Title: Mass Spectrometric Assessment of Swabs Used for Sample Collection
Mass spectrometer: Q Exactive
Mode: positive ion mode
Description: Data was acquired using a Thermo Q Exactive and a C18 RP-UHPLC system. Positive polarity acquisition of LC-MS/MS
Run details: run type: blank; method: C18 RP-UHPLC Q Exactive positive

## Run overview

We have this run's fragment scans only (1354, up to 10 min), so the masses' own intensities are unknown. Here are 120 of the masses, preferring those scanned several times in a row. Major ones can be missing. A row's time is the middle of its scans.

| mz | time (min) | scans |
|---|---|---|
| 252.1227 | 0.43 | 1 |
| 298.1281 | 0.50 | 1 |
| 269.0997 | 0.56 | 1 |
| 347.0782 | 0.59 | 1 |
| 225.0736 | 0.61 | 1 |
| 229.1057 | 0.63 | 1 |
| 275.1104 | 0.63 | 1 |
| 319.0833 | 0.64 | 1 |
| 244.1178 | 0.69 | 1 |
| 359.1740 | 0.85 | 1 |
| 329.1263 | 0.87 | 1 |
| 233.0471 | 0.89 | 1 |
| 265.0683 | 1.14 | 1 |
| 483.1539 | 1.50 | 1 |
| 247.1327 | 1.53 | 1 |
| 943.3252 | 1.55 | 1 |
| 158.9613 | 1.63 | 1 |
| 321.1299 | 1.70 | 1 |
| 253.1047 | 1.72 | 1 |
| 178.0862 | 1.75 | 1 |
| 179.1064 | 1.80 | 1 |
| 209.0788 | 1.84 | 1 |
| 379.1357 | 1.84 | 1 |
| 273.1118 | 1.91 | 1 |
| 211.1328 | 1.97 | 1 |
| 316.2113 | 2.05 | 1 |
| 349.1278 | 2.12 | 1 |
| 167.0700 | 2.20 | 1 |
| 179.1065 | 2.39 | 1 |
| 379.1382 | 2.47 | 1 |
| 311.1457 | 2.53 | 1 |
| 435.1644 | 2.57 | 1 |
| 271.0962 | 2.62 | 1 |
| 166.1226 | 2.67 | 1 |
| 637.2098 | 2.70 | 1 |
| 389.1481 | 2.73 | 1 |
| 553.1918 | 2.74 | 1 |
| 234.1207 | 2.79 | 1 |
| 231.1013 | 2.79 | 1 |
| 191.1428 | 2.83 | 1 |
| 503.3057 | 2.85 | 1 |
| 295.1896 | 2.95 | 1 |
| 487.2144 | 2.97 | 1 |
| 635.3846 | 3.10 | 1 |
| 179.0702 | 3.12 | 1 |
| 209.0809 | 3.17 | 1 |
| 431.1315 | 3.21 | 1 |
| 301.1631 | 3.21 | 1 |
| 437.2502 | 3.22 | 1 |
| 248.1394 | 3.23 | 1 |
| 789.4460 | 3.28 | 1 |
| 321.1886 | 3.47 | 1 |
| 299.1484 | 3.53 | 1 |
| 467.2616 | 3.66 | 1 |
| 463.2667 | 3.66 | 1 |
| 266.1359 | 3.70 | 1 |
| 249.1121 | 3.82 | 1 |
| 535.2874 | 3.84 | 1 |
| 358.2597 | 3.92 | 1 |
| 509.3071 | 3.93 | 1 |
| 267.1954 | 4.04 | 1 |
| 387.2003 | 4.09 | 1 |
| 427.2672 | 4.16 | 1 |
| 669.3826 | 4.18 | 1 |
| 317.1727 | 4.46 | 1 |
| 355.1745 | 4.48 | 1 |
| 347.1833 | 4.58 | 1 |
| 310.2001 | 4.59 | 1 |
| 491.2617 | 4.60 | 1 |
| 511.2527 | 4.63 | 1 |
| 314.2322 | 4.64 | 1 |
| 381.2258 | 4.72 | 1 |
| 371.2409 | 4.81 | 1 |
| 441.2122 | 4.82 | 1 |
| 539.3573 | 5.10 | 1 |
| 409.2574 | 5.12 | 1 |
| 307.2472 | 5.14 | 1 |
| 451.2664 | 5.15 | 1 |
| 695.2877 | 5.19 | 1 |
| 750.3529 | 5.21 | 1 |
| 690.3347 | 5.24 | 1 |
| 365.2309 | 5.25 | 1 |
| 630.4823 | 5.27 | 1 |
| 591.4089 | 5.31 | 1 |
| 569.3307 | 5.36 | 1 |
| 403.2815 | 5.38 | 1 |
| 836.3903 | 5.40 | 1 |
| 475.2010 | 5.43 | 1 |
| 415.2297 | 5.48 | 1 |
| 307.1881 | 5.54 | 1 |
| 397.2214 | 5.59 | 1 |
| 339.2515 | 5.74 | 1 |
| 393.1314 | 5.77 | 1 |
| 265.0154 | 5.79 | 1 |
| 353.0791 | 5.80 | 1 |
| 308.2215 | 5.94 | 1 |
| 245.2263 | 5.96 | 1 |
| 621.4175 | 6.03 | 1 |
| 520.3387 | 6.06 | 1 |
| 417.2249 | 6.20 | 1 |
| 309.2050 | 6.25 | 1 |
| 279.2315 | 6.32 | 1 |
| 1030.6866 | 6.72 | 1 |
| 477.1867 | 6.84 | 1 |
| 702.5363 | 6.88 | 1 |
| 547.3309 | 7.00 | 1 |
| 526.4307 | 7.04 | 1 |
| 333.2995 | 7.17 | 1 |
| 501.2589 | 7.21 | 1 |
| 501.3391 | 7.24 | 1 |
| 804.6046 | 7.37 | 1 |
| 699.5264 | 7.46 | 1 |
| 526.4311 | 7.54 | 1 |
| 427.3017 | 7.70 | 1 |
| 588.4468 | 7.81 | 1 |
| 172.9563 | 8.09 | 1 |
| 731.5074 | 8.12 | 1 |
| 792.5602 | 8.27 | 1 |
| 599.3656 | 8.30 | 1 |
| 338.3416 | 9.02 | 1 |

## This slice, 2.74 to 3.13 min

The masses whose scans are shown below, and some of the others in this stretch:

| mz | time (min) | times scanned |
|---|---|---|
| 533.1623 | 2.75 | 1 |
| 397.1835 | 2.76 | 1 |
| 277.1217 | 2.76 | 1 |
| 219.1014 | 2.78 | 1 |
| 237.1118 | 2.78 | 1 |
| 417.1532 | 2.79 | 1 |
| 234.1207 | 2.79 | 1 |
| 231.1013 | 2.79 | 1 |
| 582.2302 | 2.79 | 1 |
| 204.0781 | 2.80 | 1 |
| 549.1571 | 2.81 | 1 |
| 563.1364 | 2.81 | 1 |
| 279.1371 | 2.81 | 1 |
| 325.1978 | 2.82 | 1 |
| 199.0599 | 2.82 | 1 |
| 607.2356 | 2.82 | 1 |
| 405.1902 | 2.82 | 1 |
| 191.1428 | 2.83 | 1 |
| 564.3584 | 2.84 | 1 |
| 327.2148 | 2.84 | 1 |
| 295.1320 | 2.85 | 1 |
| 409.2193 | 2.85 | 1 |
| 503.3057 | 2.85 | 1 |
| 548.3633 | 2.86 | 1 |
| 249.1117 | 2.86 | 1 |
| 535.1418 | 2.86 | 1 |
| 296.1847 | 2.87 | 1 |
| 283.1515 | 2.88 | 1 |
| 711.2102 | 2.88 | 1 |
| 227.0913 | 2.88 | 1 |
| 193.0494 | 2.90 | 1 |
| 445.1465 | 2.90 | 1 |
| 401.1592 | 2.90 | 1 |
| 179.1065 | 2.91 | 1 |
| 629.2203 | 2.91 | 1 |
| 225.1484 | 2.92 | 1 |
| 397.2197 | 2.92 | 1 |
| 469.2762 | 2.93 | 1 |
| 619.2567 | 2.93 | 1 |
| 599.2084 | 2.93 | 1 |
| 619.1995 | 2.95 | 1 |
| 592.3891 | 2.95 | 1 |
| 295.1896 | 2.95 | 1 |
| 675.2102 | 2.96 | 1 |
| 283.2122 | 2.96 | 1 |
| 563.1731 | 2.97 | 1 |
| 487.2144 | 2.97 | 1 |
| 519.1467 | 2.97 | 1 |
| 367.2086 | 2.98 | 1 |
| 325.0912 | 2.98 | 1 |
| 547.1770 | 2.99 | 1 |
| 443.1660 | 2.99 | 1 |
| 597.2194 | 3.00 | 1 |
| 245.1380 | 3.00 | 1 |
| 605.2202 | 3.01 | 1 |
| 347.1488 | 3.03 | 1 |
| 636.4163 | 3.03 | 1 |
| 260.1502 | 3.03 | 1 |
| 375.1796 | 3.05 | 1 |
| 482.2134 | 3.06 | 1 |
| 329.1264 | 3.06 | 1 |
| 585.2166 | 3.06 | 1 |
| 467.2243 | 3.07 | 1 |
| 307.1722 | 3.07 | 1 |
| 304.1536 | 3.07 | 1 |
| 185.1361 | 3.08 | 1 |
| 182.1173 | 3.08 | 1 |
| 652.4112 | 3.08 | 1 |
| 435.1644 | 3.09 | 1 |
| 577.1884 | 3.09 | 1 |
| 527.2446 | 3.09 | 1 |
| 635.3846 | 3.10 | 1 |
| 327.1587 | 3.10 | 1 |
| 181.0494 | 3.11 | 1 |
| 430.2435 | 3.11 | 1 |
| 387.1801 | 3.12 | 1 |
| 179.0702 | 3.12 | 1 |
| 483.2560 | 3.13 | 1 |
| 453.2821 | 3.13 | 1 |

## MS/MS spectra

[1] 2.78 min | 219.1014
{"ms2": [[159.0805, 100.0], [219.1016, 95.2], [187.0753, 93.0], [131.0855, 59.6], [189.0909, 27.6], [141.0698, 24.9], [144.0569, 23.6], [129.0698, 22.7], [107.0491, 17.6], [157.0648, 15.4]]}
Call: Ion formula C13H15O3+; adduct and structure open. Estimated probability 1.00.
Annotated peaks: 219.1016 C13H15O3+ (precursor); 189.0909 C12H13O2+ (loss of CH2O); 187.0753 C12H11O2+ (loss of CH4O); 159.0805 C11H11O+ (loss of C2H4O2); 157.0648 C11H9O+ (loss of C2H6O2); 144.0569 C10H8O+•; 141.0698 C11H9+ (loss of C2H6O3); 131.0855 C10H11+ (loss of C3H4O3); 129.0698 C10H9+ (loss of C3H6O3); 107.0491 C7H7O+ (loss of C6H8O2)

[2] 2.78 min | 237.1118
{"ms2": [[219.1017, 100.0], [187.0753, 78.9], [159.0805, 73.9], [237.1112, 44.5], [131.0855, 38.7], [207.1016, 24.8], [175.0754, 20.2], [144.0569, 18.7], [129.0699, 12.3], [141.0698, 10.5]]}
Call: Ion formula C13H17O4+; adduct and structure open. Estimated probability 0.99.
Annotated peaks: 237.1112 C13H17O4+ (precursor); 219.1017 C13H15O3+ (loss of H2O); 207.1016 C12H15O3+ (loss of CH2O); 187.0753 C12H11O2+; 175.0754 C11H11O2+ (loss of C2H6O2); 159.0805 C11H11O+ (loss of C2H6O3); 144.0569 C10H8O+•; 141.0698 C11H9+; 131.0855 C10H11+ (loss of C3H6O4); 129.0699 C10H9+ (loss of C3H8O4)

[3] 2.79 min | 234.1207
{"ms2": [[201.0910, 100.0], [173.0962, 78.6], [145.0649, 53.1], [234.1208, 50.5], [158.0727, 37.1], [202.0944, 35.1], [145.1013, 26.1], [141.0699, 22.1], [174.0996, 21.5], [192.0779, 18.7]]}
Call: No annotation.

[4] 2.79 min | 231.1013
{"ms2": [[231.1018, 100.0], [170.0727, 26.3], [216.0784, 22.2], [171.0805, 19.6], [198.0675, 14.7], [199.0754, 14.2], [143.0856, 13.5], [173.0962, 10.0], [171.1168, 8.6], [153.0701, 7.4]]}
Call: Ion formula C14H15O3+; adduct and structure open. Estimated probability 1.00.
Annotated peaks: 231.1018 C14H15O3+ (precursor); 216.0784 C13H12O3+•; 199.0754 C13H11O2+ (loss of CH4O); 198.0675 C13H10O2+•; 173.0962 C12H13O+ (loss of C2H2O2); 171.0805 C12H11O+ (loss of C2H4O2); 170.0727 C12H10O+•; 153.0701 C12H9+ (loss of C2H6O3); 143.0856 C11H11+ (loss of C3H4O3)

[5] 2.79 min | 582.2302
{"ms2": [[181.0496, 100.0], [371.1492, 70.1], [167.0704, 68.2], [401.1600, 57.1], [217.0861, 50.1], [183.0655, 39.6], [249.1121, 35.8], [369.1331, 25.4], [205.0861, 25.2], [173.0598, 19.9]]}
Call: Ranked ion formulas (unconfirmed): C29H37NNaO10+, score 0.13.

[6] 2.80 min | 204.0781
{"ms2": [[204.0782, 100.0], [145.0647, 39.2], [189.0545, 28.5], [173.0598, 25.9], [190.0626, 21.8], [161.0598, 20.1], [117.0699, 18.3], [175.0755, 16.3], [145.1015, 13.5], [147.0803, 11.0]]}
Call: Ranked ion formulas (unconfirmed): C8H15NO3P+, score 0.38.

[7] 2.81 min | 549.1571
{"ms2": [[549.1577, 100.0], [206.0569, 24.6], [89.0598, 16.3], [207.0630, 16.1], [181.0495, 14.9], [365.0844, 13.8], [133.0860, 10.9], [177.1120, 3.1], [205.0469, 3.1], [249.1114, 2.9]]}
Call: Likely formula C24H30O13 ([M+Na]+, ion C24H30NaO13+). Estimated probability 0.95.
Candidates for C24H30O13 [M+Na]+, with the chance of each: COc1cc(C(=O)OCC2OC(Oc3c(OC)cc(CO)cc3OC)C(O)C(O)C2O)cc(OC)c1O (in silico) (0.20); not listed (0.80)
Annotated peaks: 549.1577 C24H30NaO13+ (precursor); 365.0844 C15H18NaO9+ (loss of C9H12O4); 249.1114 C14H17O4+; 207.0630 C9H12NaO4+; 206.0569 C11H10O4+•; 205.0469 C9H10NaO4+; 181.0495 C9H9O4+; 177.1120 C8H17O4+; 133.0860 C6H13O3+; 89.0598 C4H9O2+

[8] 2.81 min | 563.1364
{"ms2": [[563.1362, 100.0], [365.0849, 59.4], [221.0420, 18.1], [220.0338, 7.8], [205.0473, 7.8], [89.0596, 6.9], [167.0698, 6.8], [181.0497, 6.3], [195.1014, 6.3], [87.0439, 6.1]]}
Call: Tentatively COc1cc(C(=O)OCC2OC(Oc3c(OC)cc(C(=O)O)cc3OC)C(O)C(O)C2O)cc(OC)c1O or a related isomer (C24H28O14, [M+Na]+). Estimated probability 0.60.
Annotated peaks: 563.1362 C24H28NaO14+ (precursor); 365.0849 C15H18NaO9+ (loss of C9H10O5); 221.0420 C9H10NaO5+; 220.0338 C9H9NaO5+•; 205.0473 C9H10NaO4+; 195.1014 C11H15O3+; 181.0497 C9H9O4+; 167.0698 C9H11O3+; 89.0596 C4H9O2+; 87.0439 C4H7O2+

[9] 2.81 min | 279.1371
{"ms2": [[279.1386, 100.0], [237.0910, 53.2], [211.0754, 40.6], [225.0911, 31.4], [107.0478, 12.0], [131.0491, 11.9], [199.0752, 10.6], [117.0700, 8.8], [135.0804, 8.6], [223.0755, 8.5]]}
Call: Likely formula C19H18O2 ([M+H]+, ion C19H19O2+). Estimated probability 0.79.
Candidates, with the chance of each: Oc1ccc2cc1Oc1ccc(cc1)CCC=CC=CC2 as [M+H]+ (0.21); Oc1ccc2cc1Oc1ccc(cc1)CCC=CC(O)CC2 as [M+H-H2O]+ (0.04); not listed (0.75)
Annotated peaks: 279.1386 C19H19O2+ (precursor); 237.0910 C16H13O2+ (loss of C3H6); 225.0911 C15H13O2+ (loss of C4H6); 223.0755 C15H11O2+ (loss of C4H8); 211.0754 C14H11O2+ (loss of C5H8); 199.0752 C13H11O2+ (loss of C6H8); 135.0804 C9H11O+ (loss of C10H8O); 131.0491 C9H7O+ (loss of C10H12O); 117.0700 C9H9+ (loss of C10H10O2)

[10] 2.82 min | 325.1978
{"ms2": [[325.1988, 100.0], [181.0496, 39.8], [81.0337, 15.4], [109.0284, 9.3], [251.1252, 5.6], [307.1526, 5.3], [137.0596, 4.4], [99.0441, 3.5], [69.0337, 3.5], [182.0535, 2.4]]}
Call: Low-mass fragments fit 109.0284 C6H5O2+, 99.0441 C5H7O2+, 81.0337 C5H5O+, 69.0337 C4H5O+.

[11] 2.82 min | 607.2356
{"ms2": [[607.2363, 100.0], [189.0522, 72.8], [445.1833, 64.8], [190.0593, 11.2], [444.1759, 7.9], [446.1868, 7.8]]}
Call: Likely formula C28H40O13 ([M+Na]+, ion C28H40NaO13+). Estimated probability 0.97. Class: Lignan glycosides.
Candidates for C28H40O13 [M+Na]+, with the chance of each: COc1cc(CC(CO)C(CO)Cc2cc(OC)c(OC3OC(CO)C(O)C(O)C3O)c(OC)c2)cc(OC)c1O (0.45); COCC(Cc1cc(OC)c(O)c(OC)c1)C(COC1OC(CO)C(O)C(O)C1O)Cc1cc(O)c(O)c(OC)c1 (0.04); COc1cc(CC(CO)C(COC2OC(CO)C(O)C(O)C2O)Cc2cc(OC)c(O)c(OC)c2)cc(OC)c1O (0.03); not listed (0.48)
Annotated peaks: 607.2363 C28H40NaO13+ (precursor); 445.1833 C22H30NaO8+ (loss of C6H10O5); 444.1759 C22H29NaO8+•; 190.0593 C9H11NaO3+•; 189.0522 C9H10NaO3+

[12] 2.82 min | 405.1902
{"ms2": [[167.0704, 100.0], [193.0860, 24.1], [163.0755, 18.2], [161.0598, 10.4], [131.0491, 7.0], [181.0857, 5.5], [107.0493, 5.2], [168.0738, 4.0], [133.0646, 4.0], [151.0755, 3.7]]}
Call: Ion formula C22H29O7+; adduct and structure open. Estimated probability 1.00.
Annotated peaks: 193.0860 C11H13O3+; 181.0857 C10H13O3+; 167.0704 C9H11O3+; 163.0755 C10H11O2+; 161.0598 C10H9O2+; 131.0491 C9H7O+; 107.0493 C7H7O+

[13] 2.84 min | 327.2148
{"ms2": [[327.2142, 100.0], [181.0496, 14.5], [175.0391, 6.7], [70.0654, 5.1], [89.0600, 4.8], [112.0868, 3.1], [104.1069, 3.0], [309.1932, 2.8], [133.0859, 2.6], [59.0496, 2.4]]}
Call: Low-mass fragments fit 133.0859 C6H13O3+, 112.0868 C5H10N3+, 104.1069 C5H14NO+, 89.0600 C4H9O2+, 70.0654 C4H8N+, 59.0496 C3H7O+. Possible markers: 133.0859 (polyethylene glycol unit), 104.1069 (choline), 89.0600 (polyethylene glycol unit).

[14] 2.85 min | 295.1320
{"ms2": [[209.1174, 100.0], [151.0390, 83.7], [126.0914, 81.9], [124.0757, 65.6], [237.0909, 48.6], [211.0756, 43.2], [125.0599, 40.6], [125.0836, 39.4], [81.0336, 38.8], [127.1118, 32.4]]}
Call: Likely formula C19H18O3 ([M+H]+, ion C19H19O3+). Estimated probability 0.86.
Candidates for C19H18O3 [M+H]+, with the chance of each: O=C1C=CCCc2ccc(O)c(c2)-c2cc(ccc2O)CC1 (0.30); O=C1C=CCCCc2ccc(O)c(c2)-c2cc(ccc2O)C1 (0.09); not listed (0.61)
Annotated peaks: 237.0909 C16H13O2+ (loss of C3H6O); 211.0756 C14H11O2+ (loss of C5H8O); 151.0390 C8H7O3+ (loss of C11H12); 125.0599 C7H9O2+ (loss of C12H10O); 81.0336 C5H5O+

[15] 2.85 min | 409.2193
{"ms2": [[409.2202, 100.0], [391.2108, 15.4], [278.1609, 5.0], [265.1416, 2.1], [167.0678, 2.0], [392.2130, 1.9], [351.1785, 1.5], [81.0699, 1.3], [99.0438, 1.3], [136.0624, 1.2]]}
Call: Likely formula C20H34O7 ([M+Na]+, ion C20H34NaO7+). This scan alone may not settle the call. Estimated probability 0.91.
Candidates for C20H34O7 [M+Na]+, with the chance of each: Rhodojaponin VI, CC1(O)CC23CC(O)C4(O)C(C(O)C(O)C4(C)C)C(C)(O)C2CCC1C3O (0.07); Kalmitoxin I, CC1(O)CC23C(O)C1CCC2C(C)(O)C1CC(O)C(C)(C)C1(O)C(O)C3O (0.06); not listed (0.87)
Annotated peaks: 409.2202 C20H34NaO7+ (precursor); 391.2108 C20H32NaO6+ (loss of H2O); 351.1785 C17H28NaO6+ (loss of C3H6O); 265.1416 C13H22NaO4+ (loss of C7H12O3); 167.0678 C7H12NaO3+; 99.0438 C5H7O2+; 81.0699 C6H9+

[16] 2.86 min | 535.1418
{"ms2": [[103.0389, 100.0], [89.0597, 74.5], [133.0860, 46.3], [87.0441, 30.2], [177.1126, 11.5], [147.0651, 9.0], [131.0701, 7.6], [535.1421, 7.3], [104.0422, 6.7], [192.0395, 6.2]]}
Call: Likely formula C23H28O13 ([M+Na]+, ion C23H28NaO13+). Estimated probability 0.97.
Candidates for C23H28O13 [M+Na]+, with the chance of each: COc1cc(OC2OC(COC(=O)c3cc(OC)c(O)c(OC)c3)C(O)C(O)C2O)cc(OC)c1O (in silico) (0.15); COc1cc(C(=O)OCC2OC(Oc3c(OC)cc(O)cc3OC)C(O)C(O)C2O)cc(OC)c1O (0.03); COc1cc(C(=O)OCC2OC(Oc3cc(O)c(OC)c(OC)c3)C(O)C(O)C2O)cc(OC)c1O (0.03); not listed (0.79)
Annotated peaks: 535.1421 C23H28NaO13+ (precursor); 177.1126 C8H17O4+; 147.0651 C6H11O4+; 133.0860 C6H13O3+; 131.0701 C6H11O3+; 103.0389 C4H7O3+; 89.0597 C4H9O2+; 87.0441 C4H7O2+

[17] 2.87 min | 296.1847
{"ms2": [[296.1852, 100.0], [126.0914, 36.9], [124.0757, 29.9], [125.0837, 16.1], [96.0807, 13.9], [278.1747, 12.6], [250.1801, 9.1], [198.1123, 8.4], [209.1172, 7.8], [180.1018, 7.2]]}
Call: Ion formula C16H26NO4+; adduct and structure open. Estimated probability 0.99.
Annotated peaks: 296.1852 C16H26NO4+ (precursor); 278.1747 C16H24NO3+ (loss of H2O); 250.1801 C15H24NO2+ (loss of CH2O2); 209.1172 C12H17O3+ (loss of C4H9NO); 198.1123 C10H16NO3+ (loss of C6H10O); 180.1018 C10H14NO2+ (loss of C6H12O2); 126.0914 C7H12NO+ (loss of C9H14O3); 124.0757 C7H10NO+ (loss of C9H16O3); 96.0807 C6H10N+

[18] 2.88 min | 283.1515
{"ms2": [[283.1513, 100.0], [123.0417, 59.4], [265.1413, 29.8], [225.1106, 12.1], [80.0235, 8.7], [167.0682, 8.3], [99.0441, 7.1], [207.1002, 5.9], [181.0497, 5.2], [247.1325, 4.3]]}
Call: Tentative composition C13H24NaO5+. The call may need more than this one scan. Estimated probability 0.65.
Annotated peaks: 283.1513 C13H24NaO5+ (precursor); 265.1413 C13H22NaO4+ (loss of H2O); 225.1106 C10H18NaO4+ (loss of C3H6O); 207.1002 C10H16NaO3+ (loss of C3H8O2); 167.0682 C7H12NaO3+ (loss of C6H12O2); 123.0417 C5H8NaO2+ (loss of C8H16O3); 99.0441 C5H7O2+ (loss of C8H17NaO3)

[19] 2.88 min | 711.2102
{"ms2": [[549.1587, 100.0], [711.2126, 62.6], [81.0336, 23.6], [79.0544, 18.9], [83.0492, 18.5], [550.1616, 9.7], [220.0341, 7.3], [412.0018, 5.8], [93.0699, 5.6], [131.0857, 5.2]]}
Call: Likely formula C30H40O18 ([M+Na]+, ion C30H40NaO18+). Estimated probability 0.96.
Candidates for C30H40O18 [M+Na]+, with the chance of each: COc1cc(C(=O)OCC2OC(Oc3c(OC)cc(CO)cc3OC)C(O)C(O)C2O)cc(OC)c1OC1OC(CO)C(O)C(O)C1O (in silico) (0.08); COc1cc(OC2OC(COC(=O)c3cc(OC)c(OC4OC(CO)C(O)C(O)C4O)c(OC)c3)C(O)C(O)C2O)cc(OC)c1OC (in silico) (0.04); not listed (0.88)
Annotated peaks: 711.2126 C30H40NaO18+ (precursor); 549.1587 C24H30NaO13+ (loss of C6H10O5); 131.0857 C10H11+; 93.0699 C7H9+; 83.0492 C5H7O+; 81.0336 C5H5O+; 79.0544 C6H7+

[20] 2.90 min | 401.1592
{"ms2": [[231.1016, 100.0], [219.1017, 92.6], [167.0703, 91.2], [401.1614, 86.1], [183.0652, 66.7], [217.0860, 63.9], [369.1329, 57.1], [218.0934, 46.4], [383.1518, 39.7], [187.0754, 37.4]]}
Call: Ion formula C22H25O7+; adduct and structure open. Estimated probability 1.00.
Annotated peaks: 401.1614 C22H25O7+ (precursor); 369.1329 C21H21O6+ (loss of CH4O); 231.1016 C14H15O3+ (loss of C8H10O4); 219.1017 C13H15O3+ (loss of C9H10O4); 218.0934 C13H14O3+•; 217.0860 C13H13O3+ (loss of C9H12O4); 187.0754 C12H11O2+; 183.0652 C9H11O4+; 167.0703 C9H11O3+

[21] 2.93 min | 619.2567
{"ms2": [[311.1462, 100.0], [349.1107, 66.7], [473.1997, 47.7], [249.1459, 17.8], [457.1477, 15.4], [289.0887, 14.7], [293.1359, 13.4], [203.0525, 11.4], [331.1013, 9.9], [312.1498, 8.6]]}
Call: Likely formula C26H44O15 ([M+Na]+, ion C26H44NaO15+). Estimated probability 0.96. Class: Fatty Acyls.
Annotated peaks: 473.1997 C20H34NaO11+ (loss of C6H10O4); 349.1107 C12H22NaO10+; 311.1462 C14H24NaO6+; 293.1359 C14H22NaO5+; 289.0887 C10H18NaO8+; 249.1459 C13H22NaO3+; 203.0525 C6H12NaO6+

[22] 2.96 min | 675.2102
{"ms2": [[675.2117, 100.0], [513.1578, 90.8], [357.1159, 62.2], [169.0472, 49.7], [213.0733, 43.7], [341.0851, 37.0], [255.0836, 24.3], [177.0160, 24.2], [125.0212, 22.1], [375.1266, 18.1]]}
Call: Likely formula C27H40O18 ([M+Na]+, ion C27H40NaO18+). Estimated probability 0.99.
Annotated peaks: 675.2117 C27H40NaO18+ (precursor); 513.1578 C21H30NaO13+ (loss of C6H10O5); 375.1266 C14H24NaO10+; 357.1159 C14H22NaO9+; 341.0851 C13H18NaO9+; 255.0836 C10H16NaO6+; 213.0733 C8H14NaO5+; 177.0160 C7H6NaO4+; 169.0472 C6H10NaO4+; 125.0212 C4H6NaO3+

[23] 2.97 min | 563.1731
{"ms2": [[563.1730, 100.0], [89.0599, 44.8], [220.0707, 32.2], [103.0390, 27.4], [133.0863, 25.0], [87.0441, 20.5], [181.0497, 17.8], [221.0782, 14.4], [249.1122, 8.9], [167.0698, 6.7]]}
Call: Likely formula C25H32O13 ([M+Na]+, ion C25H32NaO13+). Estimated probability 0.94. Class: Tannins.
Annotated peaks: 563.1730 C25H32NaO13+ (precursor); 249.1122 C14H17O4+; 221.0782 C10H14NaO4+; 220.0707 C10H13NaO4+•; 181.0497 C9H9O4+; 167.0698 C9H11O3+; 133.0863 C6H13O3+; 103.0390 C4H7O3+; 89.0599 C4H9O2+; 87.0441 C4H7O2+

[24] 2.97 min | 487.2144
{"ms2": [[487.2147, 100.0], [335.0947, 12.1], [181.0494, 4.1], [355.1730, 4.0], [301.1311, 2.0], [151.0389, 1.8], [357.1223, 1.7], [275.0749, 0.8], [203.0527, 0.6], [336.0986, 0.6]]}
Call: Likely formula C21H36O11 ([M+Na]+, ion C21H36NaO11+). Estimated probability 0.97.
Annotated peaks: 487.2147 C21H36NaO11+ (precursor); 355.1730 C16H28NaO7+ (loss of C5H8O4); 335.0947 C11H20NaO10+ (loss of C10H16O); 275.0749 C9H16NaO8+; 203.0527 C6H12NaO6+; 181.0494 C9H9O4+; 151.0389 C8H7O3+

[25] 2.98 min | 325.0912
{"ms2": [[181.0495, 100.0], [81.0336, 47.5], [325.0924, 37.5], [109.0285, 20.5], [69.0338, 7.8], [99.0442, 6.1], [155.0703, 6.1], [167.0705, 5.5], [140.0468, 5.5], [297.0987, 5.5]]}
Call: Ion formula C15H17O8+; adduct and structure open. Estimated probability 0.98.
Candidates for C15H20O10 [M+H-2H2O]+, with the chance of each: COc1cc(C(=O)OCC2OC(O)C(O)C(O)C2O)cc(OC)c1O (0.28); not listed (0.72)
Annotated peaks: 325.0924 C15H17O8+ (precursor); 181.0495 C9H9O4+ (loss of C6H8O4); 167.0705 C9H11O3+ (loss of C6H6O5); 155.0703 C8H11O3+ (loss of C7H6O5); 109.0285 C6H5O2+; 99.0442 C5H7O2+; 81.0336 C5H5O+; 69.0338 C4H5O+

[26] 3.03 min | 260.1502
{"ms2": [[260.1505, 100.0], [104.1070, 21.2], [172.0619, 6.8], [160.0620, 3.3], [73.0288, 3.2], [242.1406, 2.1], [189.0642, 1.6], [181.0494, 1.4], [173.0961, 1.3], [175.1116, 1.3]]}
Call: Tentative composition C13H18N5O+. Estimated probability 0.51.
Annotated peaks: 260.1505 C13H18N5O+ (precursor); 242.1406 C13H16N5+ (loss of H2O); 172.0619 C8H6N5+ (loss of C5H12O); 160.0620 C7H6N5+ (loss of C6H12O); 104.1070 C5H14NO+ (loss of C8H4N4)

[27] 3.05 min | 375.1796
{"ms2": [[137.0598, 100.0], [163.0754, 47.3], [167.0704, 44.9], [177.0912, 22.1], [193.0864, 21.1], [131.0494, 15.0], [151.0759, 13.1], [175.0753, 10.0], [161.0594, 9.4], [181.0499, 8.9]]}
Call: Ion formula C21H27O6+; adduct and structure open. Estimated probability 1.00.
Candidates, with the chance of each: COc1cc(CC(CO)C(CO)Cc2cc(OC)c(O)c(OC)c2)ccc1O as [M+H-H2O]+ (0.18); COc1cc(CC2COCC2Cc2cc(OC)c(O)c(OC)c2)ccc1O as [M+H]+ (in silico) (0.04); not listed (0.78)
Annotated peaks: 193.0864 C11H13O3+ (loss of C10H14O3); 181.0499 C9H9O4+ (loss of C12H18O2); 177.0912 C11H13O2+ (loss of C10H14O4); 175.0753 C11H11O2+; 167.0704 C9H11O3+; 163.0754 C10H11O2+; 161.0594 C10H9O2+; 151.0759 C9H11O2+; 137.0598 C8H9O2+; 131.0494 C9H7O+

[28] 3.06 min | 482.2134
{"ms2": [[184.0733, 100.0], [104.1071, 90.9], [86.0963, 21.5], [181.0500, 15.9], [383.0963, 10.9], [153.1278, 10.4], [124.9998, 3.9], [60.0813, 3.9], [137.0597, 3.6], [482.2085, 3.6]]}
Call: Tentative composition C20H37NO10P+. Estimated probability 0.70.
Annotated peaks: 383.0963 C13H22NO10P+•; 184.0733 C5H15NO4P+; 181.0500 C9H9O4+; 153.1278 C10H17O+; 104.1071 C5H14NO+; 86.0963 C5H12N+

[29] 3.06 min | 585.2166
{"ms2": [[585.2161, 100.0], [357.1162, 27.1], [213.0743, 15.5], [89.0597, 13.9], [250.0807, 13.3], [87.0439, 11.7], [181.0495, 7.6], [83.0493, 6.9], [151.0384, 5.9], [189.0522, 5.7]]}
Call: Low-mass fragments fit 89.0597 C4H9O2+, 87.0439 C4H7O2+, 83.0493 C5H7O+. Possible markers: 89.0597 (polyethylene glycol unit).

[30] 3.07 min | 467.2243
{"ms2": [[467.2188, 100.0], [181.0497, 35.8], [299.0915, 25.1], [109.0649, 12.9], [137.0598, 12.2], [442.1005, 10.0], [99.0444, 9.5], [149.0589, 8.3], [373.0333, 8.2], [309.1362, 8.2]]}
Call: Low-mass fragments fit 109.0649 C7H9O+, 99.0444 C5H7O2+.

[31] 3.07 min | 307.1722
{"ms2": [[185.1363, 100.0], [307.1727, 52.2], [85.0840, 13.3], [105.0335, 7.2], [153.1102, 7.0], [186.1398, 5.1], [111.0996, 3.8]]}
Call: Ranked ion formulas (unconfirmed): C18H27O2S+, score 0.63. Under C18H27O2S+: fragments: 185.1363 C11H21S+, 105.0335 C7H5O+.

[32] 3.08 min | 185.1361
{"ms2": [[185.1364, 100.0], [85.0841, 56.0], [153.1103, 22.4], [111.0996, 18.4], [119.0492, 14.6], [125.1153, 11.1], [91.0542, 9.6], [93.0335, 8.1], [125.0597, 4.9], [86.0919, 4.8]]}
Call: Losses from the precursor: CH4O to 153.1103, C2H4O2 to 125.1153.

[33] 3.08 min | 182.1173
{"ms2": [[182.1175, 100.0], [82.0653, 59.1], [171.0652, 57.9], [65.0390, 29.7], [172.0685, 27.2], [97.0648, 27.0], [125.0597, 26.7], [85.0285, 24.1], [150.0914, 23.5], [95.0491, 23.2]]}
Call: Ion formula C10H16NO2+; adduct and structure open. Estimated probability 0.99.
Annotated peaks: 182.1175 C10H16NO2+ (precursor); 150.0914 C9H12NO+ (loss of CH4O); 125.0597 C7H9O2+ (loss of C3H7N); 97.0648 C6H9O+ (loss of C4H7NO); 95.0491 C6H7O+ (loss of C4H9NO); 85.0285 C4H5O2+ (loss of C6H11N); 82.0653 C5H8N+ (loss of C5H8O2); 65.0390 C5H5+ (loss of C5H11NO2)

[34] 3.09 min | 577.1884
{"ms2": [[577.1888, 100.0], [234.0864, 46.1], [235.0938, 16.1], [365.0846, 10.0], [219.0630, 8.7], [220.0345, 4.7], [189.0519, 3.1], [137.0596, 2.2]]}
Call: Likely formula C26H34O13 ([M+Na]+, ion C26H34NaO13+). Estimated probability 0.97.
Candidates for C26H34O13 [M+Na]+, with the chance of each: COc1cc(C(=O)OCC2OC(Oc3c(OC)cc(CCCO)cc3OC)C(O)C(O)C2O)cc(OC)c1O (in silico) (0.20); not listed (0.80)
Annotated peaks: 577.1888 C26H34NaO13+ (precursor); 365.0846 C15H18NaO9+; 235.0938 C11H16NaO4+; 234.0864 C11H15NaO4+•; 220.0345 C9H9NaO5+•; 219.0630 C10H12NaO4+; 189.0519 C9H10NaO3+; 137.0596 C8H9O2+

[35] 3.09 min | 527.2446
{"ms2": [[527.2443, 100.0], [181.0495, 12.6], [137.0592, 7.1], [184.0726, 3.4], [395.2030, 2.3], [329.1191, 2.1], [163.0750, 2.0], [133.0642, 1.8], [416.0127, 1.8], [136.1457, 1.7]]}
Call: Losses from the precursor: C5H8O4 to 395.2030.

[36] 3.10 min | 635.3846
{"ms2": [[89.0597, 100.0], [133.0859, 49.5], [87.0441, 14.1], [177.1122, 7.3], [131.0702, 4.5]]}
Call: [M+H]+ of C28H58O15; best candidate, uncertain: HO-PEG14-OH, OCCOCCOCCOCCOCCOCCOCCOCCOCCOCCOCCOCCOCCOCCO. Estimated probability 0.51.
Candidates for C28H58O15 [M+H]+, with the chance of each: HO-PEG14-OH, OCCOCCOCCOCCOCCOCCOCCOCCOCCOCCOCCOCCOCCOCCO (0.51); not listed (0.49)
Annotated peaks: 177.1122 C8H17O4+; 133.0859 C6H13O3+; 131.0702 C6H11O3+; 89.0597 C4H9O2+; 87.0441 C4H7O2+

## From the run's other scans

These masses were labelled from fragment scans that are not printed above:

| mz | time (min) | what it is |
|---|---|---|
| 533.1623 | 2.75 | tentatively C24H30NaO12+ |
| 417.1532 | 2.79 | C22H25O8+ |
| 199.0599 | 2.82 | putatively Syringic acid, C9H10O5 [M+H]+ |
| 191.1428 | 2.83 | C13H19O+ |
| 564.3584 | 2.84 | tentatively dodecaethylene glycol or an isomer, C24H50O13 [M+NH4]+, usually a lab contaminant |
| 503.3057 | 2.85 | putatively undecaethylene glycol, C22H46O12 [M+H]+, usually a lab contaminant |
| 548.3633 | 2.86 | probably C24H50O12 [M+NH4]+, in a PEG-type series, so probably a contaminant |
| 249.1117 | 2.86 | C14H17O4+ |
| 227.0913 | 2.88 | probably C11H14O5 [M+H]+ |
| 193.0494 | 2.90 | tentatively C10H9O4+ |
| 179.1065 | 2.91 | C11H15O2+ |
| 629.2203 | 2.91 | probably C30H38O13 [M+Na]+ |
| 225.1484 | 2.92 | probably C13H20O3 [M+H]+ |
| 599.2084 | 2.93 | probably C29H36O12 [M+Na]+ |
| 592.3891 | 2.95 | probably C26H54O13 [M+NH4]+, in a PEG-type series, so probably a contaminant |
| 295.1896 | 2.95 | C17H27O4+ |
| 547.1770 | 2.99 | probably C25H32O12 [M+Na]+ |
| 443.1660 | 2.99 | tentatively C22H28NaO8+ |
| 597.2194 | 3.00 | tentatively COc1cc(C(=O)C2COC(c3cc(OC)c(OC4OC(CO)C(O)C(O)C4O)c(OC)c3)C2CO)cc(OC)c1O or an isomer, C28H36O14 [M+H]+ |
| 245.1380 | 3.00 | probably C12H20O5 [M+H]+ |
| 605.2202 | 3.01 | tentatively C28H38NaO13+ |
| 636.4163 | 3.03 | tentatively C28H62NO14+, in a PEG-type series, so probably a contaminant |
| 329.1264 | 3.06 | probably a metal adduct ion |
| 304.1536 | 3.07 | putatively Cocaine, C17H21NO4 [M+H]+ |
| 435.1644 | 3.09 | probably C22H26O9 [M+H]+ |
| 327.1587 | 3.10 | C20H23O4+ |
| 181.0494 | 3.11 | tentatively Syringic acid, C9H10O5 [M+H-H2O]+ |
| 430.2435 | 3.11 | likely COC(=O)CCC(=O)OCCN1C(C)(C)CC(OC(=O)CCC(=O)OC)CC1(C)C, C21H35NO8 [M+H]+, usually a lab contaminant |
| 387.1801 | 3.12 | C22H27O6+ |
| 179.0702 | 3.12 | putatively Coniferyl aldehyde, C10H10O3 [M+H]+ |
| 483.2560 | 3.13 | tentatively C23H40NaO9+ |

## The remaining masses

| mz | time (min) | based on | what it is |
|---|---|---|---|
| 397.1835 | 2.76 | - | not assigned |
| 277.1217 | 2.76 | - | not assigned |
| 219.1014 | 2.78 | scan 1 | C13H15O3+ |
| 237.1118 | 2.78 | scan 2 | C13H17O4+ |
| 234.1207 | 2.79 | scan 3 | not assigned |
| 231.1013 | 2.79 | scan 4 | C14H15O3+ |
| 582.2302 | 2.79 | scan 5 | not assigned |
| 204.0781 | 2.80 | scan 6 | not assigned |
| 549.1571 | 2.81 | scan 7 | probably C24H30O13 [M+Na]+ |
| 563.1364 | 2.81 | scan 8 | tentatively COc1cc(C(=O)OCC2OC(Oc3c(OC)cc(C(=O)O)cc3OC)C(O)C(O)C2O)cc(OC)c1O or an isomer, C24H28O14 [M+Na]+ |
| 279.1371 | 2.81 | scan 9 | probably C19H18O2 [M+H]+ |
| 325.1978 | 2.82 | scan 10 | not assigned |
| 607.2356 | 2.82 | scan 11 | probably C28H40O13 [M+Na]+ |
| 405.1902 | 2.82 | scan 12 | C22H29O7+ |
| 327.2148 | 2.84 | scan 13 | not assigned |
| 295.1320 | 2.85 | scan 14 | probably C19H18O3 [M+H]+ |
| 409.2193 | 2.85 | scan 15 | probably C20H34O7 [M+Na]+ |
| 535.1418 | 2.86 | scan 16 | probably C23H28O13 [M+Na]+ |
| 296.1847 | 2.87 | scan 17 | C16H26NO4+ |
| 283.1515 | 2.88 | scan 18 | tentatively C13H24NaO5+ |
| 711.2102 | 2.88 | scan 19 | probably C30H40O18 [M+Na]+ |
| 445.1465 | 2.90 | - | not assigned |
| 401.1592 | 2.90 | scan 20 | C22H25O7+ |
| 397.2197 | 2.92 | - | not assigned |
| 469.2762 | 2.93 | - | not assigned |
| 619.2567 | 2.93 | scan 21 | probably C26H44O15 [M+Na]+ |
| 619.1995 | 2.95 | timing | probably [M+Na]+ of the molecule that gives 597.2194 (C28H36O14) |
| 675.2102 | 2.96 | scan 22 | probably C27H40O18 [M+Na]+ |
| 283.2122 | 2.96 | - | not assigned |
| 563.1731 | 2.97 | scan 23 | probably C25H32O13 [M+Na]+ |
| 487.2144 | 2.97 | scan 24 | probably C21H36O11 [M+Na]+ |
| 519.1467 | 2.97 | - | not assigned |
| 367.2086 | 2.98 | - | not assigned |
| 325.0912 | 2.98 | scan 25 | C15H17O8+ |
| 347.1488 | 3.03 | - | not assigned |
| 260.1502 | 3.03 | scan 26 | tentatively C13H18N5O+ |
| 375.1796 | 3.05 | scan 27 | C21H27O6+ |
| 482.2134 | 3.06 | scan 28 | tentatively C20H37NO10P+ |
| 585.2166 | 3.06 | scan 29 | not assigned |
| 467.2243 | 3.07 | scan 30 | not assigned |
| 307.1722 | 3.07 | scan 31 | not assigned |
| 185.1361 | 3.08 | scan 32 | not assigned |
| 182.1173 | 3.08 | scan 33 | C10H16NO2+ |
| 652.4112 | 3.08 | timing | probably [M+NH4]+ of the molecule that gives 635.3846 (tentatively HO-PEG14-OH), usually a lab contaminant |
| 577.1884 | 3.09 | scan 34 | probably C26H34O13 [M+Na]+ |
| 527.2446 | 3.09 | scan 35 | not assigned |
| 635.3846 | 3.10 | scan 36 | tentatively HO-PEG14-OH, C28H58O15 [M+H]+, usually a lab contaminant |
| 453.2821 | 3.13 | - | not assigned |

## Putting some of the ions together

- At 3.00 min, 2 masses probably come from one molecule, tentatively COc1cc(C(=O)C2COC(c3cc(OC)c(OC4OC(CO)C(O)C(O)C4O)c(OC)c3)C2CO)cc(OC)c1O or an isomer (C28H36O14): 597.2194 [M+H]+ and 619.1995 [M+Na]+.
- At 3.10 min, 2 masses probably come from one molecule, tentatively HO-PEG14-OH (C28H58O15), usually a lab contaminant: 635.3846 [M+H]+ and 652.4112 [M+NH4]+.